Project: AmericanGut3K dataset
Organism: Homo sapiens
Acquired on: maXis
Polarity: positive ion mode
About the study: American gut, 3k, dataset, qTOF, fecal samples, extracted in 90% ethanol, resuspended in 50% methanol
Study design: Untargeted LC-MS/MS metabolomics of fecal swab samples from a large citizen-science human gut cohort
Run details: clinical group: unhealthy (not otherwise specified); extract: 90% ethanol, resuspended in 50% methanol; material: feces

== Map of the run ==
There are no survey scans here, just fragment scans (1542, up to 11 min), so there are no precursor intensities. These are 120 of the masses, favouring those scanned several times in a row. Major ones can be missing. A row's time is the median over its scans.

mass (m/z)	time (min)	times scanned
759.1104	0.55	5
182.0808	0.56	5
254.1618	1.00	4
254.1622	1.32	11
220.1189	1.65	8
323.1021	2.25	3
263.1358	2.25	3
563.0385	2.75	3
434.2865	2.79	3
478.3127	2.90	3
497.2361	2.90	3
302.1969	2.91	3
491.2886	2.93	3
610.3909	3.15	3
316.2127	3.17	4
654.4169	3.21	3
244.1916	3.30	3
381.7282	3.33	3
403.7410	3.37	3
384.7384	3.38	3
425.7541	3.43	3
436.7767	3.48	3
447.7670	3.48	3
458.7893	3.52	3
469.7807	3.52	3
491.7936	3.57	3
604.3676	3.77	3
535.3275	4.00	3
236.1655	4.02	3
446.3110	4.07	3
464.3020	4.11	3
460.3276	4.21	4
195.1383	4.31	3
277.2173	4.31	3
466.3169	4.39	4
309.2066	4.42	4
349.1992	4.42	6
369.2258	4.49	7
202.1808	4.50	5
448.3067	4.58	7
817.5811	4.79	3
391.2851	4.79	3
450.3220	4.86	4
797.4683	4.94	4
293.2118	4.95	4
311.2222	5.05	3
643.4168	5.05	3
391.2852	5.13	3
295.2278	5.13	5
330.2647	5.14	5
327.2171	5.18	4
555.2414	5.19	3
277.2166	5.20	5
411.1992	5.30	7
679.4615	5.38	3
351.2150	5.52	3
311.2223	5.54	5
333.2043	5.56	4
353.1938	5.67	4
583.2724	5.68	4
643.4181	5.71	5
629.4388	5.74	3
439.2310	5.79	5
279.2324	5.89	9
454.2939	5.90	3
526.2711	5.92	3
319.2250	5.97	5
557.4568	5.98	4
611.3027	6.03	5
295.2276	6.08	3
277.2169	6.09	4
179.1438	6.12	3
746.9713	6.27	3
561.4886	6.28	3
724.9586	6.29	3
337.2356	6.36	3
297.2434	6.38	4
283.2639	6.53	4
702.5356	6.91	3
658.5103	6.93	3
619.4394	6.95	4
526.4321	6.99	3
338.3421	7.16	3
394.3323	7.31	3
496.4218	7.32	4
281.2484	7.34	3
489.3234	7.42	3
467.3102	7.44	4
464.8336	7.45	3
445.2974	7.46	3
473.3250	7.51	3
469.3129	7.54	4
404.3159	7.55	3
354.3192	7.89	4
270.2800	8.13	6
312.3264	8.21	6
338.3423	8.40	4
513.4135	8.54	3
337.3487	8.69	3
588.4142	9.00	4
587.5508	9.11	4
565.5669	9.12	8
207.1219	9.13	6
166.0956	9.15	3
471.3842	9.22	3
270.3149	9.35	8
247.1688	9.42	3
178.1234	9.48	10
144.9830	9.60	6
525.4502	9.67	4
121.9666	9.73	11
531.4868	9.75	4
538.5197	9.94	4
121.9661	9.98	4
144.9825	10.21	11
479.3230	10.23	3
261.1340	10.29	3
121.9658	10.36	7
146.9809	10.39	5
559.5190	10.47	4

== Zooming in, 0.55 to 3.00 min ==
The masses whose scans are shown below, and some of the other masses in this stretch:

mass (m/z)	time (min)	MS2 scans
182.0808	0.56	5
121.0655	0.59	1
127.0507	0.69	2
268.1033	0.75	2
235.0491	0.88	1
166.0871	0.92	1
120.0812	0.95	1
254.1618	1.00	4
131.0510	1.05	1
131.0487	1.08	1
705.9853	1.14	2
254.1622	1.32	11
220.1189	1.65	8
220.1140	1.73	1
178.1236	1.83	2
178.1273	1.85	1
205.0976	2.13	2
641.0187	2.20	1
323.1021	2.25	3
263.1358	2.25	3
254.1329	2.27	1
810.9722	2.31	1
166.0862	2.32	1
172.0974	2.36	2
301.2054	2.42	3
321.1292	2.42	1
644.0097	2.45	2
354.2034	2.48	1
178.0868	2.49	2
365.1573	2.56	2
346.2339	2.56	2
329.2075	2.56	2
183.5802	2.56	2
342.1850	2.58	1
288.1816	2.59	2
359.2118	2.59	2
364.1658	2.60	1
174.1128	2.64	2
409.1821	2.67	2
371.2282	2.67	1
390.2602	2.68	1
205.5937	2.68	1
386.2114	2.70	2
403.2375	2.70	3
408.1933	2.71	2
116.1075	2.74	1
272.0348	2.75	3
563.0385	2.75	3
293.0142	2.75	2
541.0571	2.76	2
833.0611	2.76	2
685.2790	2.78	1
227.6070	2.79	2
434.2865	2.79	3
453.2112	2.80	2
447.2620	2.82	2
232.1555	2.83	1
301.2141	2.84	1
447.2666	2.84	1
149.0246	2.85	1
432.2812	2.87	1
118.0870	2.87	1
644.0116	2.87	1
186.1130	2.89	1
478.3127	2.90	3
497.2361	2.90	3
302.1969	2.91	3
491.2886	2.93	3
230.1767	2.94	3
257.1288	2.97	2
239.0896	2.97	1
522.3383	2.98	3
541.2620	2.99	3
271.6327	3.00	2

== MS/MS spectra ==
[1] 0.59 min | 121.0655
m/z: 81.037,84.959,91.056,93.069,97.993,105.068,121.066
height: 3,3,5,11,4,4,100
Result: Ion formula probably C8H9O+.

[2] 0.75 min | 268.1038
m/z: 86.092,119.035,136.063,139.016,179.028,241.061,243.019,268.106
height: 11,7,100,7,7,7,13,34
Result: Likely formula C10H13N5O4 ([M+H]+, ion C10H14N5O4+).
Structure candidates for C10H13N5O4 [M+H]+, most likely first:
- 0.47 Adenosine, Nc1ncnc2c1ncn2C1OC(CO)C(O)C1O
- 0.53 other
Annotated peaks:
- 268.106 C10H14N5O4+ (precursor)
- 136.063 C5H6N5+
- 119.035 C5H3N4+

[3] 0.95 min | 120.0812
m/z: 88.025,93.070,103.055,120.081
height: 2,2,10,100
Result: Composition C8H10N+; not identified further.
Annotated peaks:
- 120.081 C8H10N+ (precursor)
- 103.055 C8H7+ (NH3 lost)
- 93.070 C7H9+ (HCN lost)

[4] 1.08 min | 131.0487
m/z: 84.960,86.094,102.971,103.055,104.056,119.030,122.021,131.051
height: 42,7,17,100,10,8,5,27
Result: Composition C9H7O+; not identified further.
Annotated peaks:
- 103.055 C8H7+ (CO lost)

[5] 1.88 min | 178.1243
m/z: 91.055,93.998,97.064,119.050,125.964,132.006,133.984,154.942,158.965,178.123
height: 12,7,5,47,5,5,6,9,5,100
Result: Composition C11H16NO+; not identified further.
Structure candidates for C11H16NO [M]+, most likely first:
- 0.25 (2-formylphenyl)methyl-trimethylazanium, C[N+](C)(C)Cc1ccccc1C=O
- 0.06 [(E)-2-(4-hydroxyphenyl)ethenyl]-trimethylazanium, C[N+](C)(C)C=Cc1ccc(O)cc1
- 0.05 trimethyl(phenacyl)azanium, C[N+](C)(C)CC(=O)c1ccccc1
- 0.04 trimethyl-(4-methylbenzoyl)azanium, Cc1ccc(C(=O)[N+](C)(C)C)cc1
- 0.60 other
Annotated peaks:
- 178.123 C11H16NO+ (precursor)
- 119.050 C8H7O+ (C3H9N lost)
- 97.064 C6H9O+ (C5H7N lost)
- 91.055 C7H7+ (C4H9NO lost)

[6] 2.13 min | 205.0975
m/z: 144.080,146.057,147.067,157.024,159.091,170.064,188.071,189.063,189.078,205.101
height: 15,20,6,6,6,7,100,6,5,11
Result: Putatively Tryptophan (C11H12N2O2, [M+H]+): NC(Cc1c[nH]c2ccccc12)C(=O)O The isomer O=C(O)CNCc1c[nH]c2ccccc12 fits about as well.
Annotated peaks:
- 188.071 C11H10NO2+ (NH3 lost)
- 144.080 C10H10N+ (CH3NO2 lost)

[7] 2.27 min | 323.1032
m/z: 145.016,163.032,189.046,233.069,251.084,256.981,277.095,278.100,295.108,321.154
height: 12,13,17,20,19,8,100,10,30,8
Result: Ion formula probably C18H15N2O4+. This scan alone may not settle the call.

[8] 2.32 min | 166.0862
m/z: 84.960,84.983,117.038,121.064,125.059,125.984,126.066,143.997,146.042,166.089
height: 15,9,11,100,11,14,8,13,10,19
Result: Composition C9H12NO2+; not identified further.
Annotated peaks:
- 125.059 C7H9O2+ (C2H3N lost)
- 121.064 C8H9O+ (CH3NO lost)

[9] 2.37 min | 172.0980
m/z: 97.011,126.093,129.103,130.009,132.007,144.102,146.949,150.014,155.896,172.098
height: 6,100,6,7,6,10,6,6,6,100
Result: Composition C8H14NO3+; not identified further. This scan alone may not settle the call.

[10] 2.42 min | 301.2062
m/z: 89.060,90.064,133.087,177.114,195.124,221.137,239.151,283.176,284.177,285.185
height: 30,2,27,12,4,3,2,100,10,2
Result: By mass alone: 89.060 C4H9O2+.

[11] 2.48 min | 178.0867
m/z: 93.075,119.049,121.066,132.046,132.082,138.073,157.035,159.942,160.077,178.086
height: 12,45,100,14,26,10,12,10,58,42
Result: Likely formula C10H11NO2 ([M+H]+, ion C10H12NO2+).
Annotated peaks:
- 178.086 C10H12NO2+ (precursor)
- 132.082 C9H10N+ (CH2O2 lost)
- 121.066 C8H9O+ (C2H3NO lost)
- 119.049 C8H7O+ (C2H5NO lost)

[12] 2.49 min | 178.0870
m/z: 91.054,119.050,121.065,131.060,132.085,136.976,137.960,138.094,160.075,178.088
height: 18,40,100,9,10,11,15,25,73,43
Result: Likely formula C10H11NO2 ([M+H]+, ion C10H12NO2+).
Annotated peaks:
- 178.088 C10H12NO2+ (precursor)
- 160.075 C10H10NO+ (H2O lost)
- 121.065 C8H9O+ (C2H3NO lost)
- 119.050 C8H7O+ (C2H5NO lost)
- 91.054 C7H7+ (C3H5NO2 lost)

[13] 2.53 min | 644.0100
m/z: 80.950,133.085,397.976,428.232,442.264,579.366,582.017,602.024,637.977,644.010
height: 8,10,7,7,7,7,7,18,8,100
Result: No confident match or formula.

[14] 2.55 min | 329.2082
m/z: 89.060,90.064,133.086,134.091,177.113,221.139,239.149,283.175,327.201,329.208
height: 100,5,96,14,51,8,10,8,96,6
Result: Ion formula probably C16H29N2O5+. This ion alone may not settle the call.
Annotated peaks:
- 221.139 C10H21O5+
- 177.113 C8H17O4+
- 133.086 C6H13O3+
- 89.060 C4H9O2+

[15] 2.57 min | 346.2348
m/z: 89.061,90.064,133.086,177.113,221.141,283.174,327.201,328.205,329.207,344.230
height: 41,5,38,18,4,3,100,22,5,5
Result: By mass alone: 133.086 C6H13O3+, 89.061 C4H9O2+.

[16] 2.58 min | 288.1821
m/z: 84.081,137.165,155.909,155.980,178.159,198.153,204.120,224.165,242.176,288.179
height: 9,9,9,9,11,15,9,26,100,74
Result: Likely formula C14H25NO5 ([M+H]+, ion C14H26NO5+). This scan alone may not settle the call.
Annotated peaks:
- 288.179 C14H26NO5+ (precursor)
- 242.176 C13H24NO3+ (CH2O2 lost)
- 224.165 C13H22NO2+ (CH2O2 + H2O lost)
- 178.159 C12H20N+
- 84.081 C5H10N+

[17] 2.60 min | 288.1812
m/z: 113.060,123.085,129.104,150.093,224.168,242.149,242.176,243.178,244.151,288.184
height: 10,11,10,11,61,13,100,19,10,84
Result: Neutral losses: CH2O2 to 242.176. By mass alone: 113.060 C6H9O2+.

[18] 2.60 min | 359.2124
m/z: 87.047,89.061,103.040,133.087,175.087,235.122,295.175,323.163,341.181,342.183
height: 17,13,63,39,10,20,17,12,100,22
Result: Likely magnesium adduct ion: MgC17H35O4S+. This scan alone may not settle the call.

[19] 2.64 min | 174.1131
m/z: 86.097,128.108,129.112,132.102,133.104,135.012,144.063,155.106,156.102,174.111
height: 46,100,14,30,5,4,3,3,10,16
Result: [M+H]+ of N-acetyl-l-leucine (C8H15NO3); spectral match. CC(=O)NC(CC(C)C)C(=O)O Regioisomers cannot be ruled out by MS2.
Annotated peaks:
- 174.111 C8H16NO3+ (precursor)
- 156.102 C8H14NO2+ (H2O lost)
- 132.102 C6H14NO2+ (C2H2O lost)
- 128.108 C7H14NO+ (CH2O2 lost)
- 86.097 C5H12N+ (C3H4O3 lost)

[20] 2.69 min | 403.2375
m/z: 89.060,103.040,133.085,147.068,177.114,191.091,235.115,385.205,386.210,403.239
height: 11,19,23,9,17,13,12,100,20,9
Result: Likely magnesium adduct ion: MgC14H36N4O6Na+.

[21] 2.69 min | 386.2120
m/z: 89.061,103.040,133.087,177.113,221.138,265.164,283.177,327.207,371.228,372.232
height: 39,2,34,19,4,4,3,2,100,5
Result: By mass alone: 133.087 C6H13O3+, 89.061 C4H9O2+.

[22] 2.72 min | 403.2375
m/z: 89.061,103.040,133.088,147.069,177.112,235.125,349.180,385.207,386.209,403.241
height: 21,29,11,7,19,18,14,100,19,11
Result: Likely magnesium adduct ion: MgC14H36N4O6Na+.

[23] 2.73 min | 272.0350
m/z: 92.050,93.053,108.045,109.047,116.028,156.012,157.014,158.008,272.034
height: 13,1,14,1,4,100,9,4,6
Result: By mass alone: 108.045 C6H6NO+, 92.050 C6H6N+. Tentative formulas, best first: C7H15NO6PS+, score 0.17.

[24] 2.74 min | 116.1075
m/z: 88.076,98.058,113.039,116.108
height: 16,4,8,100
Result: Composition C6H14NO+; not identified further.
Annotated peaks:
- 116.108 C6H14NO+ (precursor)
- 88.076 C4H10NO+ (C2H4 lost)

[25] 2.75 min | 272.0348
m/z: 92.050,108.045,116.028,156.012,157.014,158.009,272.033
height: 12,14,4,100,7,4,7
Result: By mass alone: 92.050 C6H6N+. Tentative formulas, best first: C7H15NO6PS+, score 0.15.

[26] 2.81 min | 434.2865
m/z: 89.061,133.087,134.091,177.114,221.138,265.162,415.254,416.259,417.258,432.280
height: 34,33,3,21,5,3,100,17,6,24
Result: By mass alone: 133.087 C6H13O3+, 89.061 C4H9O2+.

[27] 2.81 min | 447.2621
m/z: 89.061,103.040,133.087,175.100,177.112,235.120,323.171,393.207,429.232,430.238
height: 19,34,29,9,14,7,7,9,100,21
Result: By mass alone: 133.087 C6H13O3+, 103.040 C4H7O3+, 89.061 C4H9O2+. Tentative formulas, best first: C20H39N4O5S+, score 0.14.

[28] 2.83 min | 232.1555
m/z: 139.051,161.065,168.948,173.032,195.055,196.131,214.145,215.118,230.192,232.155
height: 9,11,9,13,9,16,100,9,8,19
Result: Ion formula probably C11H22NO4+.
Annotated peaks:
- 232.155 C11H22NO4+ (precursor)
- 214.145 C11H20NO3+ (H2O lost)

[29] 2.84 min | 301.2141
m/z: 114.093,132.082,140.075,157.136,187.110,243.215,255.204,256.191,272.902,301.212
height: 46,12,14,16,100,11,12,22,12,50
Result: By mass alone: 114.093 C6H12NO+.

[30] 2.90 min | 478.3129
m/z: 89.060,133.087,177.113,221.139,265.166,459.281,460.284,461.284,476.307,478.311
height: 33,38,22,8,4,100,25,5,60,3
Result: By mass alone: 133.087 C6H13O3+, 89.060 C4H9O2+.

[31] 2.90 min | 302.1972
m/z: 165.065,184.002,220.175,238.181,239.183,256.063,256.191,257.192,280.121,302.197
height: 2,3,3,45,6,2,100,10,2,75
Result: Neutral losses: CH2O2 to 256.191, CH2O2 + H2O to 238.181. Tentative formulas, best first: C15H28NO5+, score 0.88. The first would be C15H27NO5 as [M+H]+. Under C15H28NO5+: peaks explained: 256.191 C14H26NO3+, 238.181 C14H24NO2+.

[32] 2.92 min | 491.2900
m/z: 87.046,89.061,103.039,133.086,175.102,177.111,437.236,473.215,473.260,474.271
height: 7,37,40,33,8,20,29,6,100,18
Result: Ion formula probably C28H44O5P+. The call may need more than this one scan.

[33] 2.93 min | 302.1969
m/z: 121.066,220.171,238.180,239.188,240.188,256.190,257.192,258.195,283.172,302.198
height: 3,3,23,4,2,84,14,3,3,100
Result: Likely formula C15H27NO5 ([M+H]+, ion C15H28NO5+).
Annotated peaks:
- 302.198 C15H28NO5+ (precursor)
- 256.190 C14H26NO3+ (CH2O2 lost)
- 238.180 C14H24NO2+ (CH2O2 + H2O lost)
- 220.171 C14H22NO+
- 121.066 C8H9O+

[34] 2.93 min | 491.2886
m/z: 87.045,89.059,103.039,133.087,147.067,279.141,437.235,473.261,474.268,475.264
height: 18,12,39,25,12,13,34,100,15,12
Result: By mass alone: 133.087 C6H13O3+, 103.039 C4H7O3+, 89.059 C4H9O2+, 87.045 C4H7O2+.

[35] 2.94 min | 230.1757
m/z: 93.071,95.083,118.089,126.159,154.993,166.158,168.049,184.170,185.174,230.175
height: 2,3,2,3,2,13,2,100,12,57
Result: Likely formula C12H23NO3 ([M+H]+, ion C12H24NO3+). This scan alone may not settle the call.
Annotated peaks:
- 230.175 C12H24NO3+ (precursor)
- 184.170 C11H22NO+ (CH2O2 lost)

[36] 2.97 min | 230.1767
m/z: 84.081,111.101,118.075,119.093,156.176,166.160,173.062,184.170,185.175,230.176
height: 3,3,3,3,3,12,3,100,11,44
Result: Ion formula probably C12H24NO3+. This scan alone may not settle the call.
Annotated peaks:
- 230.176 C12H24NO3+ (precursor)
- 184.170 C11H22NO+ (CH2O2 lost)

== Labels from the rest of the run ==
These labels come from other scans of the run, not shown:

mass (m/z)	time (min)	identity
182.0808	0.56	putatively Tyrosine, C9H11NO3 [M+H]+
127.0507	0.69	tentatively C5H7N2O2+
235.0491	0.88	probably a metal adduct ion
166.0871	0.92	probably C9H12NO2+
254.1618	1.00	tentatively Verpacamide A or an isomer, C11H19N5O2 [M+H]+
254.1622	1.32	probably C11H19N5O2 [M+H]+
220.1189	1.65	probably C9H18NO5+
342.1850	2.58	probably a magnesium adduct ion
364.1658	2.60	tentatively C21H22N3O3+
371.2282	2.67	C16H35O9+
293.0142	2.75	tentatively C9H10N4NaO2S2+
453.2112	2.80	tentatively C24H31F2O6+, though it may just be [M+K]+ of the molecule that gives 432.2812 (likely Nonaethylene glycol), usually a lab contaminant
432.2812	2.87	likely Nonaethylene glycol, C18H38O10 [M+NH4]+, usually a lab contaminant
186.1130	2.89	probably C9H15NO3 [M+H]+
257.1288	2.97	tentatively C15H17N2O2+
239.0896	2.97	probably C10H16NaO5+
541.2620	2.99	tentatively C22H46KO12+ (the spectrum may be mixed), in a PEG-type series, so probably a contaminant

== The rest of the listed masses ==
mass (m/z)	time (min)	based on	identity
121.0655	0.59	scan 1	tentatively C8H9O+
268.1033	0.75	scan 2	probably C10H13N5O4 [M+H]+
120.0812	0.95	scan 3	C8H10N+
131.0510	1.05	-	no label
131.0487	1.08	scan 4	C9H7O+
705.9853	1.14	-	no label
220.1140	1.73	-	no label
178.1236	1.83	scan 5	C11H16NO+
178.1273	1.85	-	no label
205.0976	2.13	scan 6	putatively Tryptophan or an isomer, C11H12N2O2 [M+H]+
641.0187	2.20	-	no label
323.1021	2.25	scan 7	tentatively C18H15N2O4+
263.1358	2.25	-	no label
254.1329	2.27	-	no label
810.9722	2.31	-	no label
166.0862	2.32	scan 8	C9H12NO2+
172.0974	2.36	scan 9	probably C8H14NO3+
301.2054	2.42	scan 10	no label
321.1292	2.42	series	likely a PEG-type polymer or detergent, one of a series with steps of C2H4O
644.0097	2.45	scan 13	no label
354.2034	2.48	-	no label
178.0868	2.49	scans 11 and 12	probably C10H11NO2 [M+H]+
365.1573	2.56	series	likely a PEG-type polymer or detergent, one of a series with steps of C2H4O
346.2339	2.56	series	likely a PEG-type polymer or detergent, one of a series with steps of C2H4O
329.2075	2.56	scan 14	tentatively C16H29N2O5+
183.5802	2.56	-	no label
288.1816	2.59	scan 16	probably C14H25NO5 [M+H]+
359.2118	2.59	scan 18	probably a magnesium adduct ion
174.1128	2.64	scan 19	putatively N-acetyl-l-leucine or an isomer, C8H15NO3 [M+H]+
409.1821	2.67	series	likely a PEG-type polymer or detergent, one of a series with steps of C2H4O
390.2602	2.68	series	likely a PEG-type polymer or detergent, one of a series with steps of C2H4O
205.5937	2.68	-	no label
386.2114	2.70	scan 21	no label
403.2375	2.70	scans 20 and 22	probably a magnesium adduct ion
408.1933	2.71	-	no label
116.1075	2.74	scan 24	C6H14NO+
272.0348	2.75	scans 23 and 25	no label
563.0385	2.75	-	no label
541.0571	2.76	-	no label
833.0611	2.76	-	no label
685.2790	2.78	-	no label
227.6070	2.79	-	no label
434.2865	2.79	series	likely a PEG-type polymer or detergent, one of a series with steps of C2H4O
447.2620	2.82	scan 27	no label
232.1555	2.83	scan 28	tentatively C11H22NO4+
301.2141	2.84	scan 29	no label
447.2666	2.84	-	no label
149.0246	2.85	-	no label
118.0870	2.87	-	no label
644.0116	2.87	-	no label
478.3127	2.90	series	likely a PEG-type polymer or detergent, one of a series with steps of C2H4O
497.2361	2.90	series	likely a PEG-type polymer or detergent, one of a series with steps of C2H4O
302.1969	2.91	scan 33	probably C15H27NO5 [M+H]+
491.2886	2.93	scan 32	tentatively C28H44O5P+
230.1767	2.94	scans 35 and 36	probably C12H23NO3 [M+H]+
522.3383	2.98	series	likely a PEG-type polymer or detergent, one of a series with steps of C2H4O
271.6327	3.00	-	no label